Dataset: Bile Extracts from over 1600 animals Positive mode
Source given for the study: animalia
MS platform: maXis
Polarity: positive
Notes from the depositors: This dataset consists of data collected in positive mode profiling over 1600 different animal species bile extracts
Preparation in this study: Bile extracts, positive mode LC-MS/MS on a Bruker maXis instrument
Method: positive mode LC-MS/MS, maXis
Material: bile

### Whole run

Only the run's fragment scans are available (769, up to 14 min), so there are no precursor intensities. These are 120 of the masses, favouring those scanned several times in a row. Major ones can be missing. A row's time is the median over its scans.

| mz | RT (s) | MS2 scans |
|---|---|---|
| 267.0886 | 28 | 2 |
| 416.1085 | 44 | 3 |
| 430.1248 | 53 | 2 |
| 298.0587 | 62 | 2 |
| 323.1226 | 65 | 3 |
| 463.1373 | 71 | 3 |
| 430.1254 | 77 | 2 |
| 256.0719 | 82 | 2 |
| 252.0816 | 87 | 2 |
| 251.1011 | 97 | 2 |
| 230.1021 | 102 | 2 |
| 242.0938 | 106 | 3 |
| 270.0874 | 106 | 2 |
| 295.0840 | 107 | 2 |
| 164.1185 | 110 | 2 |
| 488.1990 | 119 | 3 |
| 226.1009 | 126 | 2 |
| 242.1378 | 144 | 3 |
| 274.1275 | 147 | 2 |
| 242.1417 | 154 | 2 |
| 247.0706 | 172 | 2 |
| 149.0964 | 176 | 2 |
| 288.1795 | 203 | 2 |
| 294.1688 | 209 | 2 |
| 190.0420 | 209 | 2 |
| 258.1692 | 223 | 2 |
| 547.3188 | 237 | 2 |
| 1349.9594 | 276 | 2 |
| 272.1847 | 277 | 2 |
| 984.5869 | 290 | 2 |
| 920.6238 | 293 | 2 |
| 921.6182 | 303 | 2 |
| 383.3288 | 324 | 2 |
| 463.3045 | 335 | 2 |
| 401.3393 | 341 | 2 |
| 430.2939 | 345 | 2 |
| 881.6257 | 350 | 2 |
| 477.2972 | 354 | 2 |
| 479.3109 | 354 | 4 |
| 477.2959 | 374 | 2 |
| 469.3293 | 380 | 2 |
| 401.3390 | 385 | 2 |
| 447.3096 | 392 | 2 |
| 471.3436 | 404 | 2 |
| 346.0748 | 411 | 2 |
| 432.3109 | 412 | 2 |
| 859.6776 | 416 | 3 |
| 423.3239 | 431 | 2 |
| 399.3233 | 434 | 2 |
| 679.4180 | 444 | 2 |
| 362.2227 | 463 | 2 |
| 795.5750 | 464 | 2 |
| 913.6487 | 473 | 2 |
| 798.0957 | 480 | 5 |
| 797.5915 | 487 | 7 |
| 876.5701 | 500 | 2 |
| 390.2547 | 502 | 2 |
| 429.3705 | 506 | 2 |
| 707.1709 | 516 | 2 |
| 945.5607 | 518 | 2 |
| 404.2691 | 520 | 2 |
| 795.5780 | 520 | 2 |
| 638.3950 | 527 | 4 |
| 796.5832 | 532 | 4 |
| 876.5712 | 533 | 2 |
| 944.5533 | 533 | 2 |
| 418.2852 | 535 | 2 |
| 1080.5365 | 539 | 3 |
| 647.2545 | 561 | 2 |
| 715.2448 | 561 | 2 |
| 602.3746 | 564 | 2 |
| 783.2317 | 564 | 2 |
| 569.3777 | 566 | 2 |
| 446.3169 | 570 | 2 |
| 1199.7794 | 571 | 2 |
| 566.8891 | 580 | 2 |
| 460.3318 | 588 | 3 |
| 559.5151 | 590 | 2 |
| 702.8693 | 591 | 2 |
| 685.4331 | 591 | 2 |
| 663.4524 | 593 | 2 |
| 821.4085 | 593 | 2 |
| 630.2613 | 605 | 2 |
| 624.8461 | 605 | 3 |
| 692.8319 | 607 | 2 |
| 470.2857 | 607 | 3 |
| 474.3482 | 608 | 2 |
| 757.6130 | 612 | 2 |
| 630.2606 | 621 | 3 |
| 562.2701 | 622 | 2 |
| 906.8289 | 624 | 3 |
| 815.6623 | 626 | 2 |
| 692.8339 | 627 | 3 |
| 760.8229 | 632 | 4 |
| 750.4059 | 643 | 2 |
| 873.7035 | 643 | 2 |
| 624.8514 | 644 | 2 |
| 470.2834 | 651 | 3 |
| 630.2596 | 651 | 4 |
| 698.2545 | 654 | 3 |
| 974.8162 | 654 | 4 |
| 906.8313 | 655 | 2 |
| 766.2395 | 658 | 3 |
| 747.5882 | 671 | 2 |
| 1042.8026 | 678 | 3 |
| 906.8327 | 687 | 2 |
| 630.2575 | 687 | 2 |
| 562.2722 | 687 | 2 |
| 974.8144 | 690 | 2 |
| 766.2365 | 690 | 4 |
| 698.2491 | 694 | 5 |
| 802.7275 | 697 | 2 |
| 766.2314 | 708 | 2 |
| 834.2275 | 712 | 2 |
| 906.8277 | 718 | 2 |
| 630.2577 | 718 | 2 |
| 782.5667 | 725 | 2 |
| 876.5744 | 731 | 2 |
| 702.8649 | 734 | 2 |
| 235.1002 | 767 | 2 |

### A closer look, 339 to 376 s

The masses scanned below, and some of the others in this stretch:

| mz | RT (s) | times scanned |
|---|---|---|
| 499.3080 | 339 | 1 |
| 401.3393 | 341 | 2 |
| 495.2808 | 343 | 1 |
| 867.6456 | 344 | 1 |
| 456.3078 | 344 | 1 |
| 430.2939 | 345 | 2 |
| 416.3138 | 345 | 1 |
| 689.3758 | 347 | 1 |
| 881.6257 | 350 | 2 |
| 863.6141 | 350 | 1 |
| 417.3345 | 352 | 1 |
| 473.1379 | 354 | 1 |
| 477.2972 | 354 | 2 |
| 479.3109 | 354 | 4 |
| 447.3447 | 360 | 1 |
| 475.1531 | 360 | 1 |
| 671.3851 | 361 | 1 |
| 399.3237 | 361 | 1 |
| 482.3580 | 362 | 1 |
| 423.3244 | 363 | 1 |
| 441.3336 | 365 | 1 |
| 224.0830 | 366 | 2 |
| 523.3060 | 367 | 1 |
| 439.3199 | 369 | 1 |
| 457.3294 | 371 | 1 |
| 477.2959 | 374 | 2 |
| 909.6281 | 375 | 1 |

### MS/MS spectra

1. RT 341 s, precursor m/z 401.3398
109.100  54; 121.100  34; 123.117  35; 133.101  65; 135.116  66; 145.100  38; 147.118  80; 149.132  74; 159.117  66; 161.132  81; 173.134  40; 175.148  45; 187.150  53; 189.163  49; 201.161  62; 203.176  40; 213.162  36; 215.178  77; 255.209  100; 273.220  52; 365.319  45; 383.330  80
Ion formula C27H45O2+; adduct and structure open. Confidence 0.99.
Peak assignments:
  383.330 C27H43O+
  365.319 C27H41+
  273.220 C19H29O+
  255.209 C19H27+
  215.178 C16H23+
  213.162 C16H21+
  189.163 C14H21+
  187.150 C14H19+
  175.148 C13H19+
  173.134 C13H17+
  161.132 C12H17+
  159.117 C12H15+
  149.132 C11H17+
  147.118 C11H15+
  145.100 C11H13+
  135.116 C10H15+
  133.101 C10H13+
  123.117 C9H15+
  121.100 C9H13+
  109.100 C8H13+

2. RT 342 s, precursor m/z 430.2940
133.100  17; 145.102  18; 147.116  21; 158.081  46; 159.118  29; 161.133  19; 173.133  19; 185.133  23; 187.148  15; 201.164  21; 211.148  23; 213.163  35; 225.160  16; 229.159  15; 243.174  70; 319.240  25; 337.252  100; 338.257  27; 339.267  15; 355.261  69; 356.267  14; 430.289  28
Ion formula C26H40NO4+; adduct and structure open. Confidence 0.99. Class: Steroids and steroid derivatives.
Peak assignments:
  355.261 C24H35O2+
  339.267 C24H35O+
  337.252 C24H33O+
  319.240 C24H31+
  243.174 C17H23O+
  229.159 C16H21O+
  213.163 C16H21+
  211.148 C16H19+
  201.164 C15H21+
  187.148 C14H19+
  185.133 C14H17+
  173.133 C13H17+
  161.133 C12H17+
  159.118 C12H15+
  158.081 C7H12NO3+
  147.116 C11H15+
  145.102 C11H13+
  133.100 C10H13+

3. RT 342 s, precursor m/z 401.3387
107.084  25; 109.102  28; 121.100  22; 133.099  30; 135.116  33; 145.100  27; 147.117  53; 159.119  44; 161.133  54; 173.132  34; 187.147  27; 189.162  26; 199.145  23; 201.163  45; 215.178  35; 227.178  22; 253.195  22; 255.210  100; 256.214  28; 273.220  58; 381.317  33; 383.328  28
Ion formula C27H45O2+; adduct and structure open. Confidence 0.98. Class: Steroids and steroid derivatives.
Peak assignments:
  383.328 C27H43O+
  273.220 C19H29O+
  255.210 C19H27+
  227.178 C17H23+
  215.178 C16H23+
  201.163 C15H21+
  189.162 C14H21+
  187.147 C14H19+
  173.132 C13H17+
  161.133 C12H17+
  147.117 C11H15+
  145.100 C11H13+
  135.116 C10H15+
  121.100 C9H13+
  109.102 C8H13+

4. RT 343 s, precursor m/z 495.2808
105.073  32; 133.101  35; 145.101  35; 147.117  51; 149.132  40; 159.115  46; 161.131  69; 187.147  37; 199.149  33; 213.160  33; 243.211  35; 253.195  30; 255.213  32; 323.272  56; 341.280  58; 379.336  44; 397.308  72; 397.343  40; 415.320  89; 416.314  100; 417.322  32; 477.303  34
Neutral losses: H3PO4 to 397.308. No formula scored well. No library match.

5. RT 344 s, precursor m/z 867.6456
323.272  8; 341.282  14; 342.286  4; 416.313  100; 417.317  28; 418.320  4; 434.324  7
Ion formula C52H87N2O8+; adduct and structure open. Confidence 0.98. Class: Steroids and steroid derivatives.

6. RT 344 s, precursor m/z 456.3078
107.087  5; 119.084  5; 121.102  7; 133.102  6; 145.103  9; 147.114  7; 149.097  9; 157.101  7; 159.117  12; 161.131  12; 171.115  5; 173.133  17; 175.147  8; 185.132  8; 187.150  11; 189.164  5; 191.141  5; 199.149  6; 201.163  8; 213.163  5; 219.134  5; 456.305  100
By mass alone: 121.102 C9H13+, 107.087 C8H11+. Ranked ion formulas (unconfirmed): C26H43NNaO4+ 0.10. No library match.

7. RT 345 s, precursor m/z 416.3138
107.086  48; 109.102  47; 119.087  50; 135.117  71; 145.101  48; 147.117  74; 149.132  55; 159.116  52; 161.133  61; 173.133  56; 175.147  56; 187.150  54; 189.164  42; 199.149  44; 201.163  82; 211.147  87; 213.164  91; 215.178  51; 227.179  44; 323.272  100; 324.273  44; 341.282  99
[M+H-H2O]+ of C26H43NO4; a weak lead is Glycolithocholic acid, CC(CCC(=O)NCC(=O)O)C1CCC2C3CCC4CC(O)CCC4(C)C3CCC12C or something close to it. Confidence 0.56.
Peak assignments:
  341.282 C24H37O+
  323.272 C24H35+
  227.179 C17H23+
  215.178 C16H23+
  213.164 C16H21+
  211.147 C16H19+
  201.163 C15H21+
  199.149 C15H19+
  189.164 C14H21+
  187.150 C14H19+
  175.147 C13H19+
  173.133 C13H17+
  161.133 C12H17+
  159.116 C12H15+
  149.132 C11H17+
  147.117 C11H15+
  145.101 C11H13+
  135.117 C10H15+
  119.087 C9H11+
  109.102 C8H13+
  107.086 C8H11+

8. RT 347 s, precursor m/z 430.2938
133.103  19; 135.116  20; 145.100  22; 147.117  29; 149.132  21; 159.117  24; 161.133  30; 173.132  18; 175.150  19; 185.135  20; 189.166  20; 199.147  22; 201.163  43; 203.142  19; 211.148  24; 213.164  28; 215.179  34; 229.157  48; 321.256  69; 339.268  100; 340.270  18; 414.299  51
Ion formula C26H40NO4+; adduct and structure open. Confidence 1.00. Class: Steroids and steroid derivatives.
Peak assignments:
  339.268 C24H35O+
  321.256 C24H33+
  229.157 C16H21O+
  215.179 C16H23+
  213.164 C16H21+
  211.148 C16H19+
  203.142 C14H19O+
  201.163 C15H21+
  199.147 C15H19+
  175.150 C13H19+
  173.132 C13H17+
  161.133 C12H17+
  159.117 C12H15+
  149.132 C11H17+
  147.117 C11H15+
  145.100 C11H13+
  135.116 C10H15+
  133.103 C10H13+

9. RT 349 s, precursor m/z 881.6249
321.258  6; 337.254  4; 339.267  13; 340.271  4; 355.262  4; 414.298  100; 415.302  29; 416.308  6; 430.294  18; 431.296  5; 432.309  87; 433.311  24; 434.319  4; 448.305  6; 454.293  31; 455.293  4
[M+H]+ of C52H84N2O9; a weak lead is CC(CCC(=O)NCC(=O)OC1CCC2(C)C(C1)CC(O)C1C2CCC2(C)C(C(C)CCC(=O)NCC(=O)O)CCC12)C1CCC2C3C(O)CC4CC(O)CCC4(C)C3CCC12C or something close to it. Confidence 0.51. Class: Steroids and steroid derivatives.
Peak assignments:
  454.293 C28H40NO4+
  432.309 C26H42NO4+
  430.294 C26H40NO4+
  414.298 C26H40NO3+
  321.258 C24H33+
Chance of each structure for C52H84N2O9 [M+H]+:
  CC(CCC(=O)NCC(=O)OC1CCC2(C)C(C1)CC(O)C1C2CCC2(C)C(C(C)CCC(=O)NCC(=O)O)CCC12)C1CCC2C3C(O)CC4CC(O)CCC4(C)C3CCC12C 35%
  CC(CCC(=O)NCC(=O)O)C1CCC2C3C(O)CC4CC(OC(=O)CNC(=O)CCC(C)C5CCC6C7CCC8CC(O)CCC8(C)C7CC(O)C56C)CCC4(C)C3CCC12C 10%
  CC(CCC(=O)NCC(=O)OC1CCC2(C)C(CCC3C2CC(O)C2(C)C(C(C)CCC(=O)NCC(=O)O)CCC32)C1)C1CCC2C3CCC4CC(O)CCC4(C)C3CC(O)C12C 3%
  none of these 52%

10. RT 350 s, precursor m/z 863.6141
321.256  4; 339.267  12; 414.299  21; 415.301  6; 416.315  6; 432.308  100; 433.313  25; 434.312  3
Comes out with scan 9, and together they fit one molecule, C52H84N2O9, as [M+H]+ there and [M+H-H2O]+ here. That would make the ion C52H83N2O8+.
Peak assignments:
  416.315 C26H42NO3+
  414.299 C26H40NO3+

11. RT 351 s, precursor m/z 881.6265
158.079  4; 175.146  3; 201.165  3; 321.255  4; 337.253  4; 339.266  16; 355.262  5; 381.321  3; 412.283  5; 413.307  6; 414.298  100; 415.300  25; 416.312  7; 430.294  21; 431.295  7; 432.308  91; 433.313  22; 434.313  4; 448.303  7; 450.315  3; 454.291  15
[M+H]+ of C52H84N2O9; a weak lead is CC(CCC(=O)NCC(=O)OC1CCC2(C)C(C1)CC(O)C1C2CCC2(C)C(C(C)CCC(=O)NCC(=O)O)CCC12)C1CCC2C3C(O)CC4CC(O)CCC4(C)C3CCC12C or something close to it. Confidence 0.51. Class: Steroids and steroid derivatives.
Peak assignments:
  430.294 C26H40NO4+
  414.298 C26H40NO3+
  413.307 C27H41O3+
  412.283 C26H38NO3+
  337.253 C24H33O+
Chance of each structure for C52H84N2O9 [M+H]+:
  CC(CCC(=O)NCC(=O)OC1CCC2(C)C(C1)CC(O)C1C2CCC2(C)C(C(C)CCC(=O)NCC(=O)O)CCC12)C1CCC2C3C(O)CC4CC(O)CCC4(C)C3CCC12C 34%
  CC(CCC(=O)NCC(=O)O)C1CCC2C3C(O)CC4CC(OC(=O)CNC(=O)CCC(C)C5CCC6C7CCC8CC(O)CCC8(C)C7CC(O)C56C)CCC4(C)C3CCC12C 10%
  CC(CCC(=O)NCC(=O)OC1CCC2(C)C(CCC3C2CC(O)C2(C)C(C(C)CCC(=O)NCC(=O)O)CCC32)C1)C1CCC2C3CCC4CC(O)CCC4(C)C3CC(O)C12C 3%
  none of these 53%

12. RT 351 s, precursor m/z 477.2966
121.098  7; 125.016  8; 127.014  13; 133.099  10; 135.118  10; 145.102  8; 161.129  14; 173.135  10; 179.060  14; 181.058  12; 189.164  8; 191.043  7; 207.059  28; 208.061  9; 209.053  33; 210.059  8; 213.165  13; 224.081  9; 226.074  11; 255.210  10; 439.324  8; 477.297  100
Ion formula C29H42NaO4+; adduct and structure open. This ion alone may not settle the call.

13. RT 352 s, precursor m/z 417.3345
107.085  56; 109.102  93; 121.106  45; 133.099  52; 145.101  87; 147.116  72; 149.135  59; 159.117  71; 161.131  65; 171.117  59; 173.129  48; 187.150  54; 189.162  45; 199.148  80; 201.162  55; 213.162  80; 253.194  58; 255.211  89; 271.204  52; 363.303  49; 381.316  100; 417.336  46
Likely formula C27H48O5 ([M+H-2H2O]+, ion C27H45O3+). Confidence 0.71. Class: Steroids and steroid derivatives.
Peak assignments:
  417.336 C27H45O3+ precursor
  381.316 C27H41O+
  363.303 C27H39+
  271.204 C19H27O+
  255.211 C19H27+
  213.162 C16H21+
  201.162 C15H21+
  199.148 C15H19+
  189.162 C14H21+
  187.150 C14H19+
  171.117 C13H15+
  161.131 C12H17+
  159.117 C12H15+
  147.116 C11H15+
  145.101 C11H13+
  109.102 C8H13+
  107.085 C8H11+
Chance of each structure for C27H48O5 [M+H-2H2O]+:
  5b-Cholestane-3a,7a,12a,24,25-pentol, CC(CCC(O)C(C)(C)O)C1CCC2C3C(O)CC4CC(O)CCC4(C)C3CC(O)C12C 5%
  5b-Cholestane-3a,7a,12a,23R,25-pentol, CC(CC(O)CC(C)(C)O)C1CCC2C3C(O)CC4CC(O)CCC4(C)C3CC(O)C12C 5%
  none of these 90%

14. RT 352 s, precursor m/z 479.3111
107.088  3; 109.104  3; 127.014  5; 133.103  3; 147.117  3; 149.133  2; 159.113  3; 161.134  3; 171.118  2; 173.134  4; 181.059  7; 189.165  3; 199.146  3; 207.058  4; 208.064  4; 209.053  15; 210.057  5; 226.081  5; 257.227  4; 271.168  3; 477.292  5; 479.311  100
Ion formula C29H44NaO4+; adduct and structure open. This ion alone may not settle the call.

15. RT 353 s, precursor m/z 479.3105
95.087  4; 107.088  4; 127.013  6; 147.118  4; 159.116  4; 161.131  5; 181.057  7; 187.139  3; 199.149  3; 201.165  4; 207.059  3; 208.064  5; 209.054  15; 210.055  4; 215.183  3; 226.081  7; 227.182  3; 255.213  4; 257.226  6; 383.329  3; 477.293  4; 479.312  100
Ion formula C29H44NaO4+; adduct and structure open. This ion alone may not settle the call.

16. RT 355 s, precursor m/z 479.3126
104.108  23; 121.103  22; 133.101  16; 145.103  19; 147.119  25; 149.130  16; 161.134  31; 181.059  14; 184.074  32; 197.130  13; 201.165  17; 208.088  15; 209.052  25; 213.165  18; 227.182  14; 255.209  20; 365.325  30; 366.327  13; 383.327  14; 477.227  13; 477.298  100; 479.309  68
By mass alone: 121.103 C9H13+, 104.108 C5H14NO+. Possible markers: 104.108 (choline). No formula scored well. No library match.

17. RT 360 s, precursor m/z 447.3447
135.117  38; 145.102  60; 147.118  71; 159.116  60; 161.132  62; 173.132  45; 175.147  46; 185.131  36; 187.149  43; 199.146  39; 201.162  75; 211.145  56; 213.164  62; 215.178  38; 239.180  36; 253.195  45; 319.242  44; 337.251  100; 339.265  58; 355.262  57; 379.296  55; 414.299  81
Tentative composition C28H47O4+. Confidence 0.88.
Peak assignments:
  379.296 C27H39O+
  239.180 C18H23+
  215.178 C16H23+
  213.164 C16H21+
  201.162 C15H21+
  199.146 C15H19+
  187.149 C14H19+
  185.131 C14H17+
  175.147 C13H19+
  173.132 C13H17+
  161.132 C12H17+
  159.116 C12H15+
  147.118 C11H15+
  145.102 C11H13+
  135.117 C10H15+

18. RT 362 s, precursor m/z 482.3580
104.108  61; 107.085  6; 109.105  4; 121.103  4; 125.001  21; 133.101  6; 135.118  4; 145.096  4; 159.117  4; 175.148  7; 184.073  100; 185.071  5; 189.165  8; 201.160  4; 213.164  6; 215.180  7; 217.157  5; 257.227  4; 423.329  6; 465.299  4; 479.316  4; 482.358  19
Likely formula C24H52NO6P ([M+H]+, ion C24H53NO6P+). A better scan would help confirm this. Confidence 0.88.
Peak assignments:
  482.358 C24H53NO6P+ precursor
  257.227 C19H29+
  217.157 C15H21O+
  215.180 C16H23+
  213.164 C16H21+
  189.165 C14H21+
  184.073 C5H15NO4P+
  175.148 C13H19+
  159.117 C12H15+
  133.101 C10H13+
  125.001 C2H6O4P+
  107.085 C8H11+
  104.108 C5H14NO+

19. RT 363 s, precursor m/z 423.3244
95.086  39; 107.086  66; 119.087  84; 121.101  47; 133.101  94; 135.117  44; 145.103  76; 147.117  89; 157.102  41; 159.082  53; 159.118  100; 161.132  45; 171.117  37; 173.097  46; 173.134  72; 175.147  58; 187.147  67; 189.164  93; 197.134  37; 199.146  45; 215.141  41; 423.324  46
The ion is best explained as C29H43O2+.
Peak assignments:
  423.324 C29H43O2+ precursor
  215.141 C15H19O+
  199.146 C15H19+
  197.134 C15H17+
  189.164 C14H21+
  187.147 C14H19+
  175.147 C13H19+
  173.134 C13H17+
  173.097 C12H13O+
  171.117 C13H15+
  161.132 C12H17+
  159.118 C12H15+
  159.082 C11H11O+
  157.102 C12H13+
  147.117 C11H15+
  145.103 C11H13+
  135.117 C10H15+
  133.101 C10H13+
  121.101 C9H13+
  107.086 C8H11+
  95.086 C7H11+

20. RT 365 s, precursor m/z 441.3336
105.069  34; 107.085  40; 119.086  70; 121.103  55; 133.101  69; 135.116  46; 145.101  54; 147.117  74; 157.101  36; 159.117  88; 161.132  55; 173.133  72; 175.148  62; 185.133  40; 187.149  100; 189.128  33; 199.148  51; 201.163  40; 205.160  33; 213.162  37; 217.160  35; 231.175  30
Ion formula C29H45O3+; adduct and structure open. Confidence 0.99.
Peak assignments:
  231.175 C16H23O+
  217.160 C15H21O+
  213.162 C16H21+
  205.160 C14H21O+
  201.163 C15H21+
  199.148 C15H19+
  189.128 C13H17O+
  187.149 C14H19+
  185.133 C14H17+
  175.148 C13H19+
  173.133 C13H17+
  161.132 C12H17+
  159.117 C12H15+
  157.101 C12H13+
  147.117 C11H15+
  145.101 C11H13+
  135.116 C10H15+
  133.101 C10H13+
  119.086 C9H11+
  107.085 C8H11+
  105.069 C8H9+

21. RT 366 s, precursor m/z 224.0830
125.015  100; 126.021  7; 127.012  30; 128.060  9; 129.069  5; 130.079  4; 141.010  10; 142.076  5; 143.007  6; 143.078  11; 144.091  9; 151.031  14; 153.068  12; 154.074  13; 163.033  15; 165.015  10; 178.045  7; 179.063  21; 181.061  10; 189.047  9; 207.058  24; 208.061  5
Ion formula C12H15ClNO+; adduct and structure open. Confidence 1.00. Class: Benzene and substituted derivatives.
Peak assignments:
  207.058 C12H12ClO+
  189.047 C12H10Cl+
  179.063 C11H12Cl+
  163.033 C10H8Cl+
  151.031 C9H8Cl+
  141.010 C7H6ClO+
  129.069 C10H9+
  125.015 C7H6Cl+

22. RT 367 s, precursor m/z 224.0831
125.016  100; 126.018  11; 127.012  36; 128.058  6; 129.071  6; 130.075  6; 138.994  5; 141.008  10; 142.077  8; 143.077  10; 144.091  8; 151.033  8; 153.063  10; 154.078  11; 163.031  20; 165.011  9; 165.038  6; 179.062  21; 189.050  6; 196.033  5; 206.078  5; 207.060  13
Ion formula C12H15ClNO+; adduct and structure open. Confidence 0.96. Class: Benzene and substituted derivatives. A better scan would help confirm this.
Peak assignments:
  179.062 C11H12Cl+
  165.011 C9H6ClO+
  163.031 C10H8Cl+
  138.994 C7H4ClO+
  129.071 C10H9+
  125.016 C7H6Cl+

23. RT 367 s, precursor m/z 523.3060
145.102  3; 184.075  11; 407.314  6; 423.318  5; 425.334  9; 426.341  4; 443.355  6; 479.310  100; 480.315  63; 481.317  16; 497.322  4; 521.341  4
Tentative composition C27H48NaO6S+. A better scan would help confirm this.

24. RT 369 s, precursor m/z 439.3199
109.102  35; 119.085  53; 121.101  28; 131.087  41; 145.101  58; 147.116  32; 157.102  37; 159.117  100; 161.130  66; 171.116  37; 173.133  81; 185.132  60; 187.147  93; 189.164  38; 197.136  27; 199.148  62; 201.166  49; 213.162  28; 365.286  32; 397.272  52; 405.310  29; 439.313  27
Ion formula C29H43O3+; adduct and structure open. A better scan would help confirm this. Confidence 0.98.
Peak assignments:
  397.272 C26H37O3+
  365.286 C26H37O+
  213.162 C16H21+
  201.166 C15H21+
  199.148 C15H19+
  189.164 C14H21+
  187.147 C14H19+
  185.132 C14H17+
  173.133 C13H17+
  171.116 C13H15+
  159.117 C12H15+
  157.102 C12H13+
  147.116 C11H15+
  145.101 C11H13+
  131.087 C10H11+
  121.101 C9H13+
  119.085 C9H11+
  109.102 C8H13+

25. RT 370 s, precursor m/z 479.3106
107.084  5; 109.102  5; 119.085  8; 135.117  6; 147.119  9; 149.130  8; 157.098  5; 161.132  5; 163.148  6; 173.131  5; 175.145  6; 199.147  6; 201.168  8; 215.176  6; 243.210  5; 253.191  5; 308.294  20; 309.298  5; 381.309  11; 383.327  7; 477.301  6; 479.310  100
Likely formula C29H44O4 ([M+Na]+, ion C29H44NaO4+). This ion alone may not settle the call. Confidence 0.77.
Peak assignments:
  479.310 C29H44NaO4+ precursor
  381.309 C25H42NaO+
  135.117 C10H15+
  109.102 C8H13+

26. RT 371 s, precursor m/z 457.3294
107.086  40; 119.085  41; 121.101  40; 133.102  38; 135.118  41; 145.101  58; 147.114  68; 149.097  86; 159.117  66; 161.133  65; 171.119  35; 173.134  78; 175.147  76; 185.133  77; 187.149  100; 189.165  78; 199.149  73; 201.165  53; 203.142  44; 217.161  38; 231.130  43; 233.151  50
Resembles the [M+H]+ spectrum of Machaerogenin (CC1(CO)CC2C3=CCC4C5(C)CCC(O)C(C)(C)C5CCC4(C)C3(C)CCC23CC1OC3=O, m/z 471.3469); the precursor differs by -CH2. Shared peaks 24, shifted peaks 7. So [M+H]+ of C29H44O4. The link is tentative.
Peak assignments:
  217.161 C15H21O+
  203.142 C14H19O+
  201.165 C15H21+
  199.149 C15H19+
  189.165 C14H21+
  187.149 C14H19+
  185.133 C14H17+
  175.147 C13H19+
  173.134 C13H17+
  171.119 C13H15+
  161.133 C12H17+
  159.117 C12H15+
  145.101 C11H13+
  135.118 C10H15+
  133.102 C10H13+
  121.101 C9H13+
  119.085 C9H11+
  107.086 C8H11+

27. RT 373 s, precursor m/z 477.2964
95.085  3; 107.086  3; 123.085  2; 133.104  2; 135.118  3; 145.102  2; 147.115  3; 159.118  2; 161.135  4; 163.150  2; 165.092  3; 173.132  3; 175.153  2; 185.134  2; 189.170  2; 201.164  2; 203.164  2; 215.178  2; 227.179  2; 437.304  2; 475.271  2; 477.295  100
Ion formula C29H42NaO4+; adduct and structure open. This ion alone may not settle the call. Confidence 0.98.
Peak assignments:
  477.295 C29H42NaO4+ precursor
  203.164 C11H23O3+
  201.164 C15H21+
  185.134 C14H17+
  173.132 C13H17+
  165.092 C10H13O2+
  163.150 C12H19+
  159.118 C12H15+
  145.102 C11H13+
  135.118 C10H15+
  107.086 C8H11+
  95.085 C7H11+

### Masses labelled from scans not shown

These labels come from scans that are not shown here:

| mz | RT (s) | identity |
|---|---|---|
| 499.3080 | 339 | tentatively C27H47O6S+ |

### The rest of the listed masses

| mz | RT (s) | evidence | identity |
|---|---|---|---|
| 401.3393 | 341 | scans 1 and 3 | C27H45O2+ |
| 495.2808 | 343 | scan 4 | not assigned |
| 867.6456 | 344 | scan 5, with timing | probably [2M+H]+ of the molecule that gives 416.3138 (tentatively Glycolithocholic acid or an isomer) |
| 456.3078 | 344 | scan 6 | not assigned |
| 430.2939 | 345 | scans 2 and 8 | C26H40NO4+ |
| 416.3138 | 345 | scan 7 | tentatively Glycolithocholic acid or an isomer, C26H43NO4 [M+H-H2O]+ |
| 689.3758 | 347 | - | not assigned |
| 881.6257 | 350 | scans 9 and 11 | tentatively CC(CCC(=O)NCC(=O)OC1CCC2(C)C(C1)CC(O)C1C2CCC2(C)C(C(C)CCC(=O)NCC(=O)O)CCC12)C1CCC2C3C(O)CC4CC(O)CCC4(C)C3CCC12C or an isomer, C52H84N2O9 [M+H]+ |
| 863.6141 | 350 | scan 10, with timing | probably [M+H-H2O]+ of the molecule that gives 881.6257 (C52H84N2O9) |
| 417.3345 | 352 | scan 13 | probably C27H48O5 [M+H-2H2O]+ |
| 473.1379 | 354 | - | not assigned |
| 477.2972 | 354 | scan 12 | probably C29H42NaO4+ |
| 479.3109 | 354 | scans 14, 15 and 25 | probably C29H44O4 [M+Na]+ |
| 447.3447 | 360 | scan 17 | tentatively C28H47O4+ |
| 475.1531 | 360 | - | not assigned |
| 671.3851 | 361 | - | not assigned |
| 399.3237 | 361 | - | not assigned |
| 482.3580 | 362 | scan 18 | probably C24H52NO6P [M+H]+ |
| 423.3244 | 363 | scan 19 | C29H43O2+ |
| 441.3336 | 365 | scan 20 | C29H45O3+ |
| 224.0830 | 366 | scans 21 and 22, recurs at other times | C12H15ClNO+ (perhaps background, or a peak's tail) |
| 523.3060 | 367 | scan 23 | tentatively C27H48NaO6S+ |
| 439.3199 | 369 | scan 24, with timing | probably [M+H-H2O]+ of the molecule that gives 457.3294 (C29H44O4) |
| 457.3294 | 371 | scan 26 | probably C29H44O4 [M+H]+ |
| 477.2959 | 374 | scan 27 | probably C29H42NaO4+ |
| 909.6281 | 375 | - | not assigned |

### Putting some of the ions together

- At 345 s, 2 masses probably come from one molecule, tentatively Glycolithocholic acid or an isomer (C26H43NO4): 416.3138 [M+H-H2O]+ and 867.6456 [2M+H]+.
- At 350 s, 2 masses probably come from one molecule, tentatively CC(CCC(=O)NCC(=O)OC1CCC2(C)C(C1)CC(O)C1C2CCC2(C)C(C(C)CCC(=O)NCC(=O)O)CCC12)C1CCC2C3C(O)CC4CC(O)CCC4(C)C3CCC12C or an isomer (C52H84N2O9): 881.6257 [M+H]+ and 863.6141 [M+H-H2O]+.
- At 371 s, 2 masses probably come from one molecule, C29H44O4: 457.3294 [M+H]+ and 439.3199 [M+H-H2O]+.